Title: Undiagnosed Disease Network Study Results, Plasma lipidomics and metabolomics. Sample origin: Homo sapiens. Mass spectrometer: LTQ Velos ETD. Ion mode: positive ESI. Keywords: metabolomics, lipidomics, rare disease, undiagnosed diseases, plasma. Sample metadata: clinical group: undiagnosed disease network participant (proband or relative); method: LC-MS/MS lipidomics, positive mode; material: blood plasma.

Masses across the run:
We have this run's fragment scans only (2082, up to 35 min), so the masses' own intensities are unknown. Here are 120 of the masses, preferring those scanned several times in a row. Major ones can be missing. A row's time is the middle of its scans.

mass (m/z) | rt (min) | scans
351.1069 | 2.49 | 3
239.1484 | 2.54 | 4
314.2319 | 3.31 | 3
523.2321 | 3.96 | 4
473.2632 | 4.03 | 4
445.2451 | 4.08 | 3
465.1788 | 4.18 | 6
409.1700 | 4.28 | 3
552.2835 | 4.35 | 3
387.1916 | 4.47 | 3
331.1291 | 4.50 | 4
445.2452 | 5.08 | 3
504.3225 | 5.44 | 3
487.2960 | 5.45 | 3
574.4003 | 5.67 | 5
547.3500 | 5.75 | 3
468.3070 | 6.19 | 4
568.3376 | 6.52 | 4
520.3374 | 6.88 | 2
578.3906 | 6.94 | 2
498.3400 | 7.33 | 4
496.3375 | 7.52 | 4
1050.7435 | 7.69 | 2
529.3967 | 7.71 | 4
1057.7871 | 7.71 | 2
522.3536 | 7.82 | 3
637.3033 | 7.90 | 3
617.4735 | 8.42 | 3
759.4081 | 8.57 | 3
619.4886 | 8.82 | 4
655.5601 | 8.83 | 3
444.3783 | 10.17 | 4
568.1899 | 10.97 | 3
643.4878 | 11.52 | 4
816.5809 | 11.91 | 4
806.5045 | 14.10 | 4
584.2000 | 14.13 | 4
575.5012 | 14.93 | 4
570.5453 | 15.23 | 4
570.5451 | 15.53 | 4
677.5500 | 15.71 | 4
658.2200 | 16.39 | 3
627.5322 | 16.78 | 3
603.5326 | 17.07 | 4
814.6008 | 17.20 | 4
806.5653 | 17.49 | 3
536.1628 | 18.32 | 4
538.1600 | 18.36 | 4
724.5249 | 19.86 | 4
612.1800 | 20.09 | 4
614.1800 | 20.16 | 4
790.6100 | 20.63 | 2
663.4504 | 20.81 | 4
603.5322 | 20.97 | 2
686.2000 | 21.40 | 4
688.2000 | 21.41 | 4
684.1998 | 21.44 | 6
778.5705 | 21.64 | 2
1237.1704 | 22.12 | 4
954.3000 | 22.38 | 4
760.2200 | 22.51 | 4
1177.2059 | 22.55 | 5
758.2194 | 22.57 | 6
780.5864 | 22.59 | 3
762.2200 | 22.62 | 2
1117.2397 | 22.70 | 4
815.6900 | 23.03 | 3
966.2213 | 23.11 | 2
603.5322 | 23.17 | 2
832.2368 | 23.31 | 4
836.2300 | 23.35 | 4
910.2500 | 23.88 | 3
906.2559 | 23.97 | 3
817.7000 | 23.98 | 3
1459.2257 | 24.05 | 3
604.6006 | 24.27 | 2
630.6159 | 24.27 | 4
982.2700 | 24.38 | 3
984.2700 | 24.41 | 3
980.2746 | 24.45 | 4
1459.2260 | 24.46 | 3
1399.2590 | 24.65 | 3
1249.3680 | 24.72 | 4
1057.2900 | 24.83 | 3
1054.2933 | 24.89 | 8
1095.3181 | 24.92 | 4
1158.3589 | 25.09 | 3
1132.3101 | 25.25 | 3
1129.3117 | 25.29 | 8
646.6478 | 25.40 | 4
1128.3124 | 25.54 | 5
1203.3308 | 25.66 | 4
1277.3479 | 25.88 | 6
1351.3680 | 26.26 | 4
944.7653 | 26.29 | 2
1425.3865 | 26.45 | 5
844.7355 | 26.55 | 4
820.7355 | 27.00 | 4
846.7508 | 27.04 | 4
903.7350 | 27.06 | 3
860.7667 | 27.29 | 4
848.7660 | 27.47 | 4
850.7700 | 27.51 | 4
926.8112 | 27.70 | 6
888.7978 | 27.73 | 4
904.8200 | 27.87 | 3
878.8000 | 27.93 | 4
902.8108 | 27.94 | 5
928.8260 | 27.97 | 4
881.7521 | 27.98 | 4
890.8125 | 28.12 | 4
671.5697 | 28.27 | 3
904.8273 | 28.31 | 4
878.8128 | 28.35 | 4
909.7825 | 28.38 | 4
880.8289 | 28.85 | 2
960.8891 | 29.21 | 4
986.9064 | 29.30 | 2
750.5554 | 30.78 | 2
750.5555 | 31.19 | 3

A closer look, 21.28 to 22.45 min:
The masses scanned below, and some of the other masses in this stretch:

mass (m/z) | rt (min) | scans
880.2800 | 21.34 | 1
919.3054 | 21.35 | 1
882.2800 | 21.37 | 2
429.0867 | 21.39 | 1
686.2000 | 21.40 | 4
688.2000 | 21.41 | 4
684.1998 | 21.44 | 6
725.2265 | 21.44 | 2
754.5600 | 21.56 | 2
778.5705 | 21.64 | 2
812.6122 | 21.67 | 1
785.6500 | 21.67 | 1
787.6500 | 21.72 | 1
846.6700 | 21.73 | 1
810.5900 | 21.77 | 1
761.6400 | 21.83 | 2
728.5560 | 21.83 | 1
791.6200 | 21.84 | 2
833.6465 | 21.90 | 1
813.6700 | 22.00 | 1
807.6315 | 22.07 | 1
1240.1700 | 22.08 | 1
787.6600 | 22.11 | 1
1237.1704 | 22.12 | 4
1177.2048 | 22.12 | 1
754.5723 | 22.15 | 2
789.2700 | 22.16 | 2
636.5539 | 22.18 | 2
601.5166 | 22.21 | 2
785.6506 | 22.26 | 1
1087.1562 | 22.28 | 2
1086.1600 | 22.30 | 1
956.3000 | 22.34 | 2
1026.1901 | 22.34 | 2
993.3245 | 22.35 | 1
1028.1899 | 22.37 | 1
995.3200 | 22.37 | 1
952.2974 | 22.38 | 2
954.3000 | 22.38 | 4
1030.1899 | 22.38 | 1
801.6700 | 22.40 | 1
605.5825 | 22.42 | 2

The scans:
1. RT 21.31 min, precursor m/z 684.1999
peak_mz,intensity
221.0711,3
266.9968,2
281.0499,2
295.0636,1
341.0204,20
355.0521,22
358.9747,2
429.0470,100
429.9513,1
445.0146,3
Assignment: Reads as siloxane background ion. A better scan would help confirm this. Confidence 0.93.

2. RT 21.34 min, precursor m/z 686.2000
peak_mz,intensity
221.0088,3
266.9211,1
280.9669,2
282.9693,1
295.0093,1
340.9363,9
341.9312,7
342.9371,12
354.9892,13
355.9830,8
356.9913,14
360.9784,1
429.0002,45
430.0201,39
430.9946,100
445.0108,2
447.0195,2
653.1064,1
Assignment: Reads as siloxane background ion. A better scan would help confirm this. Confidence 0.93.

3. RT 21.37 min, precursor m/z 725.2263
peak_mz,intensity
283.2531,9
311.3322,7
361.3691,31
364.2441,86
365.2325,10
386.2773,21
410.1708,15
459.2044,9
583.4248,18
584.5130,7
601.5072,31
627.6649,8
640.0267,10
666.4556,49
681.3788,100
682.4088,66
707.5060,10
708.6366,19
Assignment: Best ion formula, uncertain: C33H41O18+. Much of the strong signal is not assigned to this ion.

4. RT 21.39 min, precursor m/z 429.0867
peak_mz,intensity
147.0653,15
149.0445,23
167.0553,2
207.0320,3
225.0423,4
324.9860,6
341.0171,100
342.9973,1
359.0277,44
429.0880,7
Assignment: Reads as siloxane background ion. Confidence 0.95.

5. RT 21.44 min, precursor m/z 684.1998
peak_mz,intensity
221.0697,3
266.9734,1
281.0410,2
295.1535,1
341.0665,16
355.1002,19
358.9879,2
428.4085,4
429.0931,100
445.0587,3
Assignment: Reads as siloxane background ion. A better scan would help confirm this. Confidence 0.93.

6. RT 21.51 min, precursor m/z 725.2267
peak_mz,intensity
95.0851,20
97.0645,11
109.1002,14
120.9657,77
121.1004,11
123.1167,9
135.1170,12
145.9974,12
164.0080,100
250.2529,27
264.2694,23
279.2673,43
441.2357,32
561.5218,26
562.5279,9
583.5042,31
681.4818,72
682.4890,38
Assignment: Best ion formula, uncertain: C33H41O18+. A better scan would help confirm this. Much of the strong signal is not assigned to this ion.

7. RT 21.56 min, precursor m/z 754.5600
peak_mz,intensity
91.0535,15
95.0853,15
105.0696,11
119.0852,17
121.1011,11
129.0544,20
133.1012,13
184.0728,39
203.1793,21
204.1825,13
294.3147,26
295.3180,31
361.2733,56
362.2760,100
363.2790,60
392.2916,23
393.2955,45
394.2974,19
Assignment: Low-mass fragments fit 133.1012 C10H13+, 129.0544 C6H9O3+, 121.1011 C9H13+, 119.0852 C9H11+, 105.0696 C8H9+, 95.0853 C7H11+, 91.0535 C7H7+. Formula: undetermined. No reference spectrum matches.

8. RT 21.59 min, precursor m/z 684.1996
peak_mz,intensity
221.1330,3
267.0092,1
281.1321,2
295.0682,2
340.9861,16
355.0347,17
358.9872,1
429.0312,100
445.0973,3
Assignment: Reads as siloxane background ion. A better scan would help confirm this. Confidence 0.93.

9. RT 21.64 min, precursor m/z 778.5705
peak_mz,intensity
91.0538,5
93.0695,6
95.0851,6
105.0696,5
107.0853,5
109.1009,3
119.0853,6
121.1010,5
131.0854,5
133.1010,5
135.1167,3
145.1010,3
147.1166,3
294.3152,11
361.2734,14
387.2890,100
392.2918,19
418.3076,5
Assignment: Ion formula C45H81NO7P+; adduct and structure open. Confidence 1.00.
Peaks: 91.0538: C7H7+ | 93.0695: C7H9+ | 95.0851: C7H11+ | 105.0696: C8H9+ | 107.0853: C8H11+ | 119.0853: C9H11+ | 121.1010: C9H13+ | 131.0854: C10H11+ | 133.1010: C10H13+ | 294.3152: C20H40N+ | 361.2734: C23H37O3+ | 387.2890: C25H39O3+ | 392.2918: C20H43NO4P+

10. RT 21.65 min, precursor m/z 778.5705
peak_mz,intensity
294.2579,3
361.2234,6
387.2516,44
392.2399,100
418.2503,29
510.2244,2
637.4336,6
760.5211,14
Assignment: Best ion formula, uncertain: C45H81NO7P+. A better scan would help confirm this.

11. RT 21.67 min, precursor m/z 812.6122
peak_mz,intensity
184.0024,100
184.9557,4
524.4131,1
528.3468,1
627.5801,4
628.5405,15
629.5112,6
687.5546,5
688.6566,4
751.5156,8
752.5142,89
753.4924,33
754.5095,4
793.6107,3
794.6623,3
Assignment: Best ion formula, uncertain: C46H87NO8P+. A better scan would help confirm this. Much of the strong signal is not assigned to this ion.

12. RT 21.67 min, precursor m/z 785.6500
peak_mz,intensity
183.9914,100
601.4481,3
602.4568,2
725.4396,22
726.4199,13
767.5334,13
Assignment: Tentatively the lipid SM 40:2;O2 (C45H89N2O6P, [M+H]+). A better scan would help confirm this. Confidence 0.68.
Peaks: 183.9914: C7H5O4P+•

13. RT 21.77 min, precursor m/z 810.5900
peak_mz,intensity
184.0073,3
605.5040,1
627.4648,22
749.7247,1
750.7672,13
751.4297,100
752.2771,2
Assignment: Best ion formula, uncertain: C44H86NNaO8P+. A better scan would help confirm this. Much of the strong signal is not assigned to this ion.

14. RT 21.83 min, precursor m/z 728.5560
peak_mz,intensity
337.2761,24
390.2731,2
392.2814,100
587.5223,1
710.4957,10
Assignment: Best ion formula, uncertain: C41H79NO7P+. Confidence 0.82.
Peaks: 337.2761: C24H35N+•

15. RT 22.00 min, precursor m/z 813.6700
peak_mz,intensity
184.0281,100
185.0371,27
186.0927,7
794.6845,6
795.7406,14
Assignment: Tentatively the lipid SM 42:3;O2 (C47H91N2O6P, [M+H]+). What was isolated is the M+2 isotope of that ion. Confidence 0.54.

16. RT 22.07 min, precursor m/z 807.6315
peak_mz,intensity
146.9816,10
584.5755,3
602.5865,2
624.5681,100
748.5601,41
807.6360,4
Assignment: Tentatively the lipid SM 40:2;O2 (C45H89N2O6P, [M+Na]+). Confidence 0.51.
Peaks: 146.9816: C2H5NaO4P+ | 748.5601: C42H80NNaO6P+ loss of C3H9N | 807.6360: C45H89N2NaO6P+ precursor

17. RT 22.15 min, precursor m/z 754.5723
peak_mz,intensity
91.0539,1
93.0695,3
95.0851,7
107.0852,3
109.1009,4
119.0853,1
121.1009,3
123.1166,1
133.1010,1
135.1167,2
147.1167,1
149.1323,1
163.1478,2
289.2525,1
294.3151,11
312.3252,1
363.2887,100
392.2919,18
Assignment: Ion formula C43H81NO7P+; adduct and structure open. Confidence 1.00.
Peaks: 95.0851: C7H11+ | 109.1009: C8H13+ | 294.3151: C20H40N+ | 363.2887: C23H39O3+ | 392.2919: C20H43NO4P+

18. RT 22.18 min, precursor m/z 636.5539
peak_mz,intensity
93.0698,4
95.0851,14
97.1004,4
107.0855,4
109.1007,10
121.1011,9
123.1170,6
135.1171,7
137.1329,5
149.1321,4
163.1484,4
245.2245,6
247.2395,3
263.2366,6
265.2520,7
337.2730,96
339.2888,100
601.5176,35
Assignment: Level 3: DG 18:1_18:2 | C39H70O5 | [M+NH4]+.
Peaks: 95.0851: C7H11+ | 97.1004: C7H13+ | 107.0855: C8H11+ | 109.1007: C8H13+ | 121.1011: C9H13+ | 123.1170: C9H15+ | 135.1171: C10H15+ | 137.1329: C10H17+ | 149.1321: C11H17+ | 263.2366: C18H31O+ | 265.2520: C18H33O+ | 337.2730: C21H37O3+ | 339.2888: C21H39O3+ | 601.5176: C39H69O4+ loss of H2O + NH3

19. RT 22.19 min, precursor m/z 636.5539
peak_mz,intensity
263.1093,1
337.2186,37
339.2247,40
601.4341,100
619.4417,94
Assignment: Ion formula C39H74NO5+; adduct and structure open. A better scan would help confirm this. Much of the strong signal is not assigned to this ion.

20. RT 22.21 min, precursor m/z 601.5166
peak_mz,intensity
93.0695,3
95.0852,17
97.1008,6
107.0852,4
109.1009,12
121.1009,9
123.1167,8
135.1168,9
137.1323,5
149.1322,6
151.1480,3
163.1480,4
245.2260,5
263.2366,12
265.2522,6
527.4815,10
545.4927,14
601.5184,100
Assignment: Elutes with scan 18, and together they fit one molecule, C39H70O5, as [M+NH4]+ there and [M+H-H2O]+ here. The ion is then C39H69O4+.
Peaks: 93.0695: C7H9+ | 95.0852: C7H11+ | 97.1008: C7H13+ | 107.0852: C8H11+ | 109.1009: C8H13+ | 121.1009: C9H13+ | 123.1167: C9H15+ | 135.1168: C10H15+ | 137.1323: C10H17+ | 149.1322: C11H17+ | 151.1480: C11H19+ | 163.1480: C12H19+ | 245.2260: C18H29+ | 263.2366: C18H31O+ | 265.2522: C18H33O+ | 527.4815: C36H63O2+ loss of C3H6O2 | 545.4927: C36H65O3+ loss of C3H4O | 601.5184: C39H69O4+ precursor

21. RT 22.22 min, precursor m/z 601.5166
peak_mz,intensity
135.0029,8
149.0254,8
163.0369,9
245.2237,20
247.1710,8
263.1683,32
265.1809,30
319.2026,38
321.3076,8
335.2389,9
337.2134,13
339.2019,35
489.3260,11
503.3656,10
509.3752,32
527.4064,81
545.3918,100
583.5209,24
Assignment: Comes out with scan 18, and the two masses fit one molecule, C39H70O5, as [M+NH4]+ there and [M+H-H2O]+ here. That would make the ion C39H69O4+.

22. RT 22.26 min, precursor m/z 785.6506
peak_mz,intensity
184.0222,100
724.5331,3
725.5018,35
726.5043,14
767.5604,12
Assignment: Best ion formula, uncertain: C45H90N2O6P+. A better scan would help confirm this. Much of the strong signal is not assigned to this ion.

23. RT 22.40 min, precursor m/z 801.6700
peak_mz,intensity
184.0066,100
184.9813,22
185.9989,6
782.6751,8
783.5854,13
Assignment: Tentatively the lipid SM 41:2;O2 (C46H91N2O6P, [M+H]+). What was isolated is the M+2 isotope of that ion. Confidence 0.53.

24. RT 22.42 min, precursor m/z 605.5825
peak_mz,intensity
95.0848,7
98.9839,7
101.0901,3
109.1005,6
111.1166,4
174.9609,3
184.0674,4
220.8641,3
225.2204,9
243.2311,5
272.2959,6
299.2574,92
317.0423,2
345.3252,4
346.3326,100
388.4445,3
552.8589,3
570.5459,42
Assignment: Losses from the precursor: H2O + NH3 to 570.5459. Low-mass fragments fit 109.1005 C8H13+, 95.0848 C7H11+. Formula: undetermined. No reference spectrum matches.

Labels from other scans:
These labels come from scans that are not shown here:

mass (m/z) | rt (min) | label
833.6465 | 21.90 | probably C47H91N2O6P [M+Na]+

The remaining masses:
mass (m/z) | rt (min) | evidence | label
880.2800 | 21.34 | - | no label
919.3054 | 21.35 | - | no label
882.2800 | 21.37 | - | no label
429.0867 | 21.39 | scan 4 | probably a siloxane background ion
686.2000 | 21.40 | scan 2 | probably a siloxane background ion
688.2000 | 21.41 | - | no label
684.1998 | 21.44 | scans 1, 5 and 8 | probably a siloxane background ion
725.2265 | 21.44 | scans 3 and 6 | tentatively C33H41O18+ (the spectrum may be mixed)
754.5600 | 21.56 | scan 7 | no label
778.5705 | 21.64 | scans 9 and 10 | C45H81NO7P+
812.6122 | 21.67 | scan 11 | tentatively C46H87NO8P+ (the spectrum may be mixed)
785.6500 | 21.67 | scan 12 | tentatively SM 40:2;O2, C45H89N2O6P [M+H]+
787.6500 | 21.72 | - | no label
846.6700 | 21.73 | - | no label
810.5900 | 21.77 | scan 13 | tentatively C44H86NNaO8P+ (the spectrum may be mixed)
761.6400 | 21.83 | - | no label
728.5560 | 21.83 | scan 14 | tentatively C41H79NO7P+
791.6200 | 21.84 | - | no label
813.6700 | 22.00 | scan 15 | perhaps an isotope peak of C47H92N2O6P+
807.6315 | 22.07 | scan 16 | tentatively SM 40:2;O2, C45H89N2O6P [M+Na]+
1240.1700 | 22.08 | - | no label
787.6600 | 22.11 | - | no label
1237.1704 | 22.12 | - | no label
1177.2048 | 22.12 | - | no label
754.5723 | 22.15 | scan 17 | C43H81NO7P+
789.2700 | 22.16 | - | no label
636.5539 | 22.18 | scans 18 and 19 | DG 18:1_18:2, C39H70O5 [M+NH4]+
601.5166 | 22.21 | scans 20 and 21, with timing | probably [M+H-H2O]+ of the molecule that gives 636.5539 (DG 18:1_18:2)
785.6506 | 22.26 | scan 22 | tentatively C45H90N2O6P+ (the spectrum may be mixed)
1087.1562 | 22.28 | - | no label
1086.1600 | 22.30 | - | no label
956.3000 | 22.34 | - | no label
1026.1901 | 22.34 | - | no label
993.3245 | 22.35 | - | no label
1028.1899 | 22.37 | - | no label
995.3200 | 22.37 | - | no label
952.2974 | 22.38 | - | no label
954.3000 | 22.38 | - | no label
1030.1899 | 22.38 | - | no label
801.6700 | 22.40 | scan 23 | perhaps an isotope peak of C46H92N2O6P+
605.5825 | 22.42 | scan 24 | no label

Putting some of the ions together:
- At 22.18 min, 2 masses probably come from one molecule, DG 18:1_18:2 (C39H70O5): 636.5539 [M+NH4]+ and 601.5166 [M+H-H2O]+.